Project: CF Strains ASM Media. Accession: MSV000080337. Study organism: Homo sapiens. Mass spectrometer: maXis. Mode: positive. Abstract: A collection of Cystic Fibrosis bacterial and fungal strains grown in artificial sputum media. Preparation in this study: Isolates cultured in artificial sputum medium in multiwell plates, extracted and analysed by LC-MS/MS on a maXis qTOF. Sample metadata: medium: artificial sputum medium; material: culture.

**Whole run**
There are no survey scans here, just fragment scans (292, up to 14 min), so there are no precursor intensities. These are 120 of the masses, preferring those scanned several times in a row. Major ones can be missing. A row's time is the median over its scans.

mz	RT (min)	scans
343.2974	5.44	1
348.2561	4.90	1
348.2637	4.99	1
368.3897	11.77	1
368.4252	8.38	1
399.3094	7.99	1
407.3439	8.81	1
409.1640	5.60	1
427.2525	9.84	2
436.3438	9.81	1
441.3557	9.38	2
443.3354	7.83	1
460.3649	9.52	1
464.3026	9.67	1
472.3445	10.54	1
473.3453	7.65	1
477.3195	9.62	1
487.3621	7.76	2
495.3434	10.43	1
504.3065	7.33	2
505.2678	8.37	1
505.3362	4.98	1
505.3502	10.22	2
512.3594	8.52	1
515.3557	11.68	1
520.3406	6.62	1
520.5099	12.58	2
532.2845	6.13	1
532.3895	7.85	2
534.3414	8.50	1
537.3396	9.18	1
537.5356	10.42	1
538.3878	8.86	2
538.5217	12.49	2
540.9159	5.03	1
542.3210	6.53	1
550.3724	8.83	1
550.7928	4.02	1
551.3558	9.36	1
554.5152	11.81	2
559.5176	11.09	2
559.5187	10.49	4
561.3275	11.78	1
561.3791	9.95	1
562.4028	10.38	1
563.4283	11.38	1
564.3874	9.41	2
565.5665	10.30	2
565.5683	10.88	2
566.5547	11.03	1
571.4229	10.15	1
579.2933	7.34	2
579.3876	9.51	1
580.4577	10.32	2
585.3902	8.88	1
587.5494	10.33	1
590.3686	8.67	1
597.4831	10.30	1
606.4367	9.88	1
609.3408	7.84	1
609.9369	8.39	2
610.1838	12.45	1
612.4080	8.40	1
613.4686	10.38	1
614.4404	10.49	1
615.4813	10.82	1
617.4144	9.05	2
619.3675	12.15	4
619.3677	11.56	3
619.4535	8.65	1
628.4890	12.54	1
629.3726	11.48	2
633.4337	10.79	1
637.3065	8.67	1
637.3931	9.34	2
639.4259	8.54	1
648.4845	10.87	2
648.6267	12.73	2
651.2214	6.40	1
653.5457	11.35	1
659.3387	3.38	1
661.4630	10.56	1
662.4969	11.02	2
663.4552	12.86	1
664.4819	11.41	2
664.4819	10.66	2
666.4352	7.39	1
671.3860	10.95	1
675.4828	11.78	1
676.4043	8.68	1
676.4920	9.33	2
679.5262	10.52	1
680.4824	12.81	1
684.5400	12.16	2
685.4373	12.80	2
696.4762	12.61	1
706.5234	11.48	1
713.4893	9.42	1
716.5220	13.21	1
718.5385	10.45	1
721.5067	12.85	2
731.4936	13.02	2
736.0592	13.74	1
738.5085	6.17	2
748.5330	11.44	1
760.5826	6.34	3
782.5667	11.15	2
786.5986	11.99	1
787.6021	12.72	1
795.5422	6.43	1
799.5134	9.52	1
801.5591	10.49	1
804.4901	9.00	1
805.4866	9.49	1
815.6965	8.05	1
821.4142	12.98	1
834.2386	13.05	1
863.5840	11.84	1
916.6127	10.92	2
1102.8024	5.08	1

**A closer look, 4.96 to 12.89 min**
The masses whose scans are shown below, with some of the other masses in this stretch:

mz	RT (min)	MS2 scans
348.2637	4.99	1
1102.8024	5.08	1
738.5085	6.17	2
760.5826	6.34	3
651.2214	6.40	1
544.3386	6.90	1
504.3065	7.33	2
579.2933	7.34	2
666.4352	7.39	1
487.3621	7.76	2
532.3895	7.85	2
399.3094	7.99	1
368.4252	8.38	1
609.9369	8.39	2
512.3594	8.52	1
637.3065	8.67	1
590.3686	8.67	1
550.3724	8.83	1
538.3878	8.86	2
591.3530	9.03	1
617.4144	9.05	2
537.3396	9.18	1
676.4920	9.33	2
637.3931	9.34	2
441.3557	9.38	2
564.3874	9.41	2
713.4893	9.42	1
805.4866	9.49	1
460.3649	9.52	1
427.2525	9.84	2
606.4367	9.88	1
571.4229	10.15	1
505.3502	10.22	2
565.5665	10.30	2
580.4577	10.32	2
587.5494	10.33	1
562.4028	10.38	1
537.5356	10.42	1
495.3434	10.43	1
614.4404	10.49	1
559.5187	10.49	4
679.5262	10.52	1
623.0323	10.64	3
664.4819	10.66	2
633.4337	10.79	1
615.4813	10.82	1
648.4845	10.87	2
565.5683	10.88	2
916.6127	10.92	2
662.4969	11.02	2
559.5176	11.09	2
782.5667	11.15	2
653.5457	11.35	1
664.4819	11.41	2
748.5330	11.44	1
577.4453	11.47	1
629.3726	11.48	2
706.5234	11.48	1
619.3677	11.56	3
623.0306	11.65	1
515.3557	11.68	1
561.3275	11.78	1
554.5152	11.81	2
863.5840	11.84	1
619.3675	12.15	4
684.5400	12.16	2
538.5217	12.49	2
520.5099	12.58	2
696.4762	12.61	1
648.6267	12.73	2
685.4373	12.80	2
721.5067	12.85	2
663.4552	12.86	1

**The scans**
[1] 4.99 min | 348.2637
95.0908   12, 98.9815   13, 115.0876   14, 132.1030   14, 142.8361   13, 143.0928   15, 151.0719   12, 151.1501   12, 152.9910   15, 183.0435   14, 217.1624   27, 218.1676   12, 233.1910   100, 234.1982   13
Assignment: Fragments with one fitting formula: 132.1030 C6H14NO2+, 115.0876 C5H11N2O+. Formula: undetermined. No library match.

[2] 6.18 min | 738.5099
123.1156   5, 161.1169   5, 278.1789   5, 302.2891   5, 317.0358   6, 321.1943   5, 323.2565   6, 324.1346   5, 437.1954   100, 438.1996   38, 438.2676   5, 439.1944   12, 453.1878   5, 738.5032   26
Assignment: Ion formula probably C41H73NO8P+.
Annotated peaks:
  738.5032: C41H73NO8P+ precursor
  324.1346: C16H23NO4P+
  323.2565: C20H35O3+
  161.1169: C8H17O3+
  123.1156: C9H15+

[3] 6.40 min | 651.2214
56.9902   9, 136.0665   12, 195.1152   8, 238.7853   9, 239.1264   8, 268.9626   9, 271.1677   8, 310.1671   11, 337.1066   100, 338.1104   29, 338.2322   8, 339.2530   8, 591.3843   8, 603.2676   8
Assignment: The ion is C36H36NaO10+. A better scan would help confirm this.

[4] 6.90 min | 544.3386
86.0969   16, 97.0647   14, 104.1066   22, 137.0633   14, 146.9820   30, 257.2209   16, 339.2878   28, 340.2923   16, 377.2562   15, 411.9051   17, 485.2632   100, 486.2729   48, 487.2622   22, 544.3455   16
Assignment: A weak lead: LPC 18:1, C26H52NO7P, [M+Na]+.
Annotated peaks:
  485.2632: C23H43NaO7P+ loss of C3H9N
  146.9820: C2H5NaO4P+
  104.1066: C5H14NO+
  97.0647: C6H9O+
  86.0969: C5H12N+

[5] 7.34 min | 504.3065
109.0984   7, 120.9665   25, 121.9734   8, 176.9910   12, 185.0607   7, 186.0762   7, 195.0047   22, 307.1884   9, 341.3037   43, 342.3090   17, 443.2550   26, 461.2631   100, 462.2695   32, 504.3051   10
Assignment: A weak lead: LPE 18:0, C23H48NO7P, [M+Na]+.
Annotated peaks:
  504.3051: C23H48NNaO7P+ precursor
  461.2631: C21H43NaO7P+ loss of C2H5N
  443.2550: C21H41NaO6P+ loss of C2H7NO
  341.3037: C21H41O3+ loss of C2H7NNaO4P
  186.0762: C8H12NO4+
  185.0607: C12H9O2+

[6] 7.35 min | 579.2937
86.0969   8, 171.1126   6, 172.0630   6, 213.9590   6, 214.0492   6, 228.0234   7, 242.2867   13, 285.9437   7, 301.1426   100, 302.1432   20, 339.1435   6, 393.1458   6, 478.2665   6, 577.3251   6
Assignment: Ion formula probably C32H44NaO8+. A better scan would help confirm this.

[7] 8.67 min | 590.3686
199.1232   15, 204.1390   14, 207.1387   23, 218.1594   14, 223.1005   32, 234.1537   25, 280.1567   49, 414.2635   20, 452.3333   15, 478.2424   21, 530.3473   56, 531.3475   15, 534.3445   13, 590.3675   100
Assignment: Neutral losses: C2H4O2 to 530.3473. Formula: undetermined. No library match.

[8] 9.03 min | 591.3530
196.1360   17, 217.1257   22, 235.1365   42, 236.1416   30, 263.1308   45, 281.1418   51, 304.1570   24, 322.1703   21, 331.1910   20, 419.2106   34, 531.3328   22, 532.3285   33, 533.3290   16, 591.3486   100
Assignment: Neutral losses: C2H4O2 to 531.3328. Formula: undetermined. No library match.

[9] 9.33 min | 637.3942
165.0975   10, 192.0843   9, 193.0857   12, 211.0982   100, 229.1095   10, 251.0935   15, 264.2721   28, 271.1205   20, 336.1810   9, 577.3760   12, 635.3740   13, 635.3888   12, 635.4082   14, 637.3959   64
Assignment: Ion formula probably C35H57O10+.
Annotated peaks:
  577.3760: C33H53O8+ loss of C2H4O2
  251.0935: C13H15O5+
  211.0982: C11H15O4+
  193.0857: C11H13O3+

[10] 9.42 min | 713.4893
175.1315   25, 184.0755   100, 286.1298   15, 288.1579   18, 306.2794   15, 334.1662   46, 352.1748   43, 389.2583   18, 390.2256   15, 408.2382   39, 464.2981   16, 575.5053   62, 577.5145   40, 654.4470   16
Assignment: Formula: undetermined. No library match.

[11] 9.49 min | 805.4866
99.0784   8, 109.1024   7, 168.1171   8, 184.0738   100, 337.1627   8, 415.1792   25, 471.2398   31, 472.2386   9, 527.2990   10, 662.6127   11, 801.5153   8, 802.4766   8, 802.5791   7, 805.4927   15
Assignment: Fragments with one fitting formula: 109.1024 C8H13+. Formula: undetermined. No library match.

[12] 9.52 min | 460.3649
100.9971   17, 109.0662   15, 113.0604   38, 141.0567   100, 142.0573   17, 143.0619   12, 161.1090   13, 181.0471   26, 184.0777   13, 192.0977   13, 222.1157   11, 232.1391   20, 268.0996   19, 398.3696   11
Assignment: Fragments with one fitting formula: 109.0662 C7H9O+. Formula: undetermined. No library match.

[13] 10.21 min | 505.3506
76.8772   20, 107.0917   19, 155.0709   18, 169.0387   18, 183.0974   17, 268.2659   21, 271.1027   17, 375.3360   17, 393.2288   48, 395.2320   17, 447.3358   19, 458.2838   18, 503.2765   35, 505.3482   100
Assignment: Ion formula probably C30H49O6+. A better scan would help confirm this. Much of the strong signal is not assigned to this ion.

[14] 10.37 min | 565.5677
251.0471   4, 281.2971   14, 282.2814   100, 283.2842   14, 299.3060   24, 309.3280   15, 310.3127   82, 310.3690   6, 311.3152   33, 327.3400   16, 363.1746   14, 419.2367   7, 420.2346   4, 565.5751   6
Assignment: [M+H]+ of C36H72N2O2; probably N-[2-(hexadecanoylamino)ethyl]octadecanamide, CCCCCCCCCCCCCCCCCC(=O)NCCNC(=O)CCCCCCCCCCCCCCC or a near isomer.
Annotated peaks:
  310.3127: C20H40NO+
  309.3280: C20H41N2+
  299.3060: C18H39N2O+
  282.2814: C18H36NO+
  281.2971: C18H37N2+

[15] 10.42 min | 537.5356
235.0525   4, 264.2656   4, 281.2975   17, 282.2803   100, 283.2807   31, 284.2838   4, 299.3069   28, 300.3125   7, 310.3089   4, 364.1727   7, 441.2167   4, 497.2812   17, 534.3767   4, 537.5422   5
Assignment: [M+H]+ of C34H68N2O2; a weak lead is N-[2-(hexadecanoylamino)ethyl]hexadecanamide, CCCCCCCCCCCCCCCC(=O)NCCNC(=O)CCCCCCCCCCCCCCC or something close to it. A better scan would help confirm this.
Annotated peaks:
  299.3069: C18H39N2O+
  282.2803: C18H36NO+
  281.2975: C18H37N2+

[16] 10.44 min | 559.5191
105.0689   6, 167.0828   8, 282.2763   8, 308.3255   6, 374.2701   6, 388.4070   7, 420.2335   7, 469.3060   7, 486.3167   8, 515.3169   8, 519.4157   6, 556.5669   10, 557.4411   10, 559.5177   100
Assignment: Comes out with scan 15, and together they fit one molecule, C34H68N2O2, as [M+H]+ there and [M+Na]+ here. The ion is then C34H68N2NaO2+.

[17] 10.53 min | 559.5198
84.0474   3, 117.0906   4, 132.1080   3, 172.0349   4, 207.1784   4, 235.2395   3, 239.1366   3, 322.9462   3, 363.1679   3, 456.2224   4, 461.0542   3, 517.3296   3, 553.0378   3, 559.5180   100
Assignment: Appears at about the same time as scan 15, and together they fit one molecule, C34H68N2O2, as [M+H]+ there and [M+Na]+ here. The ion is then C34H68N2NaO2+.

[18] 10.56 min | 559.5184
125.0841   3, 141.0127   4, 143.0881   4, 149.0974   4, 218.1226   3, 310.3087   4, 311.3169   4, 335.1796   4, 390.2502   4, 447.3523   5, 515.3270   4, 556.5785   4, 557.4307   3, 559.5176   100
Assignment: Comes out with scan 15, and the two masses fit one molecule, C34H68N2O2, as [M+H]+ there and [M+Na]+ here. That would make the ion C34H68N2NaO2+.

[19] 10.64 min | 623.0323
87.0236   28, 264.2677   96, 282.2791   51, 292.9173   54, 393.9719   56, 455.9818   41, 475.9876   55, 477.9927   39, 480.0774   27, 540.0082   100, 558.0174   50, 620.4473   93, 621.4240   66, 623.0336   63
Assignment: Formula: undetermined. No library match.

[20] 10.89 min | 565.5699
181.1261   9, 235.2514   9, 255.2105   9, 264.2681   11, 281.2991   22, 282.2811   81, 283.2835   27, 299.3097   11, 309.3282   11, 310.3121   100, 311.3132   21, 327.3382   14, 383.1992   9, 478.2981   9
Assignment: [M+H]+ of C36H72N2O2; a weak lead is N-[2-(hexadecanoylamino)ethyl]octadecanamide, CCCCCCCCCCCCCCCCCC(=O)NCCNC(=O)CCCCCCCCCCCCCCC or something close to it. A better scan would help confirm this.
Annotated peaks:
  327.3382: C20H43N2O+
  310.3121: C20H40NO+
  309.3282: C20H41N2+
  282.2811: C18H36NO+
  264.2681: C18H34N+
  255.2105: C19H27+

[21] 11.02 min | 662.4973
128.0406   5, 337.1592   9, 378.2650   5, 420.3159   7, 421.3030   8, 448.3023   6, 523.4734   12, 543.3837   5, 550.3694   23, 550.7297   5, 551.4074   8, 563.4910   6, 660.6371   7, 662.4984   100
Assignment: Ion formula probably C37H69NNaO7+. Another ion of the same compound would help confirm this.
Annotated peaks:
  662.4984: C37H69NNaO7+ precursor
  550.3694: C29H53NNaO7+ loss of C8H16
  448.3023: C24H43NNaO5+
  378.2650: C22H36NO4+

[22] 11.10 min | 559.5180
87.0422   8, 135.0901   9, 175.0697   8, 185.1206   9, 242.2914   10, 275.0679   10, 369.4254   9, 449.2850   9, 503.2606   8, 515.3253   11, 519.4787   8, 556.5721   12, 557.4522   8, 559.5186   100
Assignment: The ion is C34H68N2NaO2+. Another ion of the same compound would help confirm this.

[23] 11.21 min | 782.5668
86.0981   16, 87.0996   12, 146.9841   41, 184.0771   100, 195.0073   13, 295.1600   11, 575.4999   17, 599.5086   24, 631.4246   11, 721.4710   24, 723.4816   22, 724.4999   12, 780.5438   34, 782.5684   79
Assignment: Likely the lipid PC 36:4 (C44H80NO8P, [M+H]+).
Annotated peaks:
  782.5684: C44H81NO8P+ precursor
  184.0771: C12H10NO+
  146.9841: C4H4O4P+

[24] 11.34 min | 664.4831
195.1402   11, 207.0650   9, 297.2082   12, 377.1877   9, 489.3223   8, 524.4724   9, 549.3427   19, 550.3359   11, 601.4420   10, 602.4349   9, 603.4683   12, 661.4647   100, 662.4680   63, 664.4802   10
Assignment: Formula: undetermined. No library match.

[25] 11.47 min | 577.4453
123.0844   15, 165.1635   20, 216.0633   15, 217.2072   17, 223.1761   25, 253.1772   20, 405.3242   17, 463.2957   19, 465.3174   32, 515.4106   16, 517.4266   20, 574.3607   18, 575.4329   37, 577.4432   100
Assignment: Ion formula probably C35H61O6+. Much of the strong signal is not assigned to this ion.

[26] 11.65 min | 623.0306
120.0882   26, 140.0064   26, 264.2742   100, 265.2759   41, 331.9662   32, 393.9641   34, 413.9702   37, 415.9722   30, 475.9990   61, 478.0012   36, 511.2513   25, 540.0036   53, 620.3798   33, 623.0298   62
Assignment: Formula: undetermined. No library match.

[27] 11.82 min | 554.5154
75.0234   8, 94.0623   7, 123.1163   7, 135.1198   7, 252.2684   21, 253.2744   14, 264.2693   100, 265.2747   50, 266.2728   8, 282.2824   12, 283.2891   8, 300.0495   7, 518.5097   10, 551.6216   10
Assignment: Likely the lipid Cer 34:1;O3 (C34H67NO4, [M+H]+).
Annotated peaks:
  264.2693: C18H34N+
  252.2684: C17H34N+
  123.1163: C9H15+

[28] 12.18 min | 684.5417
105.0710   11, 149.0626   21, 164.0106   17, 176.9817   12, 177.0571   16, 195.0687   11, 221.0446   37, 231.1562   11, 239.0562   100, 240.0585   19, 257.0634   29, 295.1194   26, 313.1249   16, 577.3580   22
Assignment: Fragments with one fitting formula: 105.0710 C8H9+. Formula: undetermined. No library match.

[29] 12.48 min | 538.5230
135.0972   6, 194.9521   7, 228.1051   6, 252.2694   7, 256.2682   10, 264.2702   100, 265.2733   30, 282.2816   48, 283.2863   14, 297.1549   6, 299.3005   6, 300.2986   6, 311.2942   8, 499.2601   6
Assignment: A weak lead: Cer 34:1;O2, C34H67NO3, [M+H]+.
Annotated peaks:
  311.2942: C20H39O2+
  282.2816: C18H36NO+
  264.2702: C18H34N+
  252.2694: C17H34N+

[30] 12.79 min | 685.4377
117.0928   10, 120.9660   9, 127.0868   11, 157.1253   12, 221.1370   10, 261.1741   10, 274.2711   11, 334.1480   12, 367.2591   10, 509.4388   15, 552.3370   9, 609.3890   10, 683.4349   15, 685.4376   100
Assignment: The ion is C42H63NaO4P+. Another ion of the same compound would help confirm this.

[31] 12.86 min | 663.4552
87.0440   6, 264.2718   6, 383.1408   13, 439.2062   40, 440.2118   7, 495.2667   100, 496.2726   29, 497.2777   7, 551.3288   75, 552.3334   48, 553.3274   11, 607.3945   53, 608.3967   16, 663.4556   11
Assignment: C42H63O4P, [M+H]+: Tris(2,4-di-tert-butylphenyl)phosphate or an isomer (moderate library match). c1(C(C)(C)C)ccc(OP(=O)(Oc2ccc(C(C)(C)C)cc2C(C)(C)C)Oc2ccc(C(C)(C)C)cc2C(C)(C)C)c(C(C)(C)C)c1.
Annotated peaks:
  663.4556: C42H64O4P+ precursor
  607.3945: C38H56O4P+ loss of C4H8
  551.3288: C34H48O4P+ loss of C8H16
  495.2667: C30H40O4P+ loss of C12H24
  439.2062: C26H32O4P+
  383.1408: C22H24O4P+

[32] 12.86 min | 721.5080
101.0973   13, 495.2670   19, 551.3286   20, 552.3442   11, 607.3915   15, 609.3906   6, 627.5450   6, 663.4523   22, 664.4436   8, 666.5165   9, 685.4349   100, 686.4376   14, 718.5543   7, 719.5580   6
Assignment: Ion formula probably C44H70N2O4P+. Another ion of the same compound would help confirm this. Much of the strong signal is not assigned to this ion.

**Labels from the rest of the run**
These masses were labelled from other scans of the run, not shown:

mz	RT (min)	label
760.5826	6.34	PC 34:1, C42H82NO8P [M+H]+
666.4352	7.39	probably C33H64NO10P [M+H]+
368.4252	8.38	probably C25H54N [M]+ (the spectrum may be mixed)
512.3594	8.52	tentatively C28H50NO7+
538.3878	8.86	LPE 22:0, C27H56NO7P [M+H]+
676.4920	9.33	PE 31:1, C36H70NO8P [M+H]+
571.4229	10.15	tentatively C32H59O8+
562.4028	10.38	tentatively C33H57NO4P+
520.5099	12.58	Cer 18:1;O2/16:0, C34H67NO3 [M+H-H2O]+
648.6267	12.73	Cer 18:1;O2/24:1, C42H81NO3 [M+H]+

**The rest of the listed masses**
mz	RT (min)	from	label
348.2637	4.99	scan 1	unknown
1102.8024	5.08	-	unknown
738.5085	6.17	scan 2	tentatively C41H73NO8P+
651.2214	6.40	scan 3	probably C36H36NaO10+
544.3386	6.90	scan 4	tentatively LPC 18:1, C26H52NO7P [M+Na]+
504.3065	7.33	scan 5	tentatively LPE 18:0, C23H48NO7P [M+Na]+
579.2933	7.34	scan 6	tentatively C32H44NaO8+
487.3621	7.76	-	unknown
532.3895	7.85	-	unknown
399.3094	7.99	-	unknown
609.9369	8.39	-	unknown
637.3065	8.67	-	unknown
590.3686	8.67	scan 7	unknown
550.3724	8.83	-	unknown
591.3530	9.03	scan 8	unknown
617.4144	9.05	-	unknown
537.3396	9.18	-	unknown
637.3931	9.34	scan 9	tentatively C35H57O10+
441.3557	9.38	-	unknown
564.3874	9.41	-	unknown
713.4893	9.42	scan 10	unknown
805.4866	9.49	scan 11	unknown
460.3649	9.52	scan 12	unknown
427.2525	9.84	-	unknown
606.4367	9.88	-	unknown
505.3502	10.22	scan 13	tentatively C30H49O6+ (the spectrum may be mixed)
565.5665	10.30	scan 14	likely N-[2-(hexadecanoylamino)ethyl]octadecanamide or an isomer, C36H72N2O2 [M+H]+, usually a lab contaminant
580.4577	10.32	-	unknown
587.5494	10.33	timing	probably [M+Na]+ of the molecule that gives 565.5665 (likely N-[2-(hexadecanoylamino)ethyl]octadecanamide or an isomer), usually a lab contaminant
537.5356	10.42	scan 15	tentatively N-[2-(hexadecanoylamino)ethyl]hexadecanamide or an isomer, C34H68N2O2 [M+H]+, usually a lab contaminant
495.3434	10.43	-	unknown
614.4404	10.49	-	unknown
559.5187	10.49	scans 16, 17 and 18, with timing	probably [M+Na]+ of the molecule that gives 537.5356 (tentatively N-[2-(hexadecanoylamino)ethyl]hexadecanamide or an isomer), usually a lab contaminant
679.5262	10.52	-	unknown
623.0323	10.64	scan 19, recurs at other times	unknown (perhaps background, or a peak's tail)
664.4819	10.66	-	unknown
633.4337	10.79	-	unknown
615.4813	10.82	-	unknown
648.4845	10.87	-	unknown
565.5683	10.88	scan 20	tentatively N-[2-(hexadecanoylamino)ethyl]octadecanamide or an isomer, C36H72N2O2 [M+H]+, usually a lab contaminant
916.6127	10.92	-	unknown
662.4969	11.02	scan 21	tentatively C37H69NNaO7+
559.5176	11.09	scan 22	probably C34H68N2NaO2+
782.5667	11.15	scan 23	likely PC 36:4, C44H80NO8P [M+H]+
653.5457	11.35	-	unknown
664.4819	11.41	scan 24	unknown
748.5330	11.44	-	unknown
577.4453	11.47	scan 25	tentatively C35H61O6+ (the spectrum may be mixed)
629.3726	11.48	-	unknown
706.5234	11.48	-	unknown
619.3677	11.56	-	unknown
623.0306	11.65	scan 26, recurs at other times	unknown (perhaps background, or a peak's tail)
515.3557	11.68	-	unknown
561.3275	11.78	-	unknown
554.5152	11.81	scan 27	likely Cer 34:1;O3, C34H67NO4 [M+H]+
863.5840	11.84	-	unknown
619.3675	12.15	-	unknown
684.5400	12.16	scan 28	unknown
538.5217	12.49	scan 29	tentatively Cer 34:1;O2, C34H67NO3 [M+H]+
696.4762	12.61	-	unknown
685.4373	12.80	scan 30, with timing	probably [M+Na]+ of the molecule that gives 663.4552 (tentatively Tris(2,4-di-tert-butylphenyl)phosphate or an isomer), usually a lab contaminant
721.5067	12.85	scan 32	tentatively C44H70N2O4P+ (the spectrum may be mixed)
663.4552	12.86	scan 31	tentatively Tris(2,4-di-tert-butylphenyl)phosphate or an isomer, C42H63O4P [M+H]+, usually a lab contaminant

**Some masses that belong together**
- At 10.30 min, 2 masses probably come from one molecule, likely N-[2-(hexadecanoylamino)ethyl]octadecanamide or an isomer (C36H72N2O2), usually a lab contaminant: 565.5665 [M+H]+ and 587.5494 [M+Na]+.
- At 10.42 min, 2 masses probably come from one molecule, tentatively N-[2-(hexadecanoylamino)ethyl]hexadecanamide or an isomer (C34H68N2O2), usually a lab contaminant: 537.5356 [M+H]+ and 559.5187 [M+Na]+.
- At 12.86 min, 2 masses probably come from one molecule, tentatively Tris(2,4-di-tert-butylphenyl)phosphate or an isomer (C42H63O4P), usually a lab contaminant: 663.4552 [M+H]+ and 685.4373 [M+Na]+.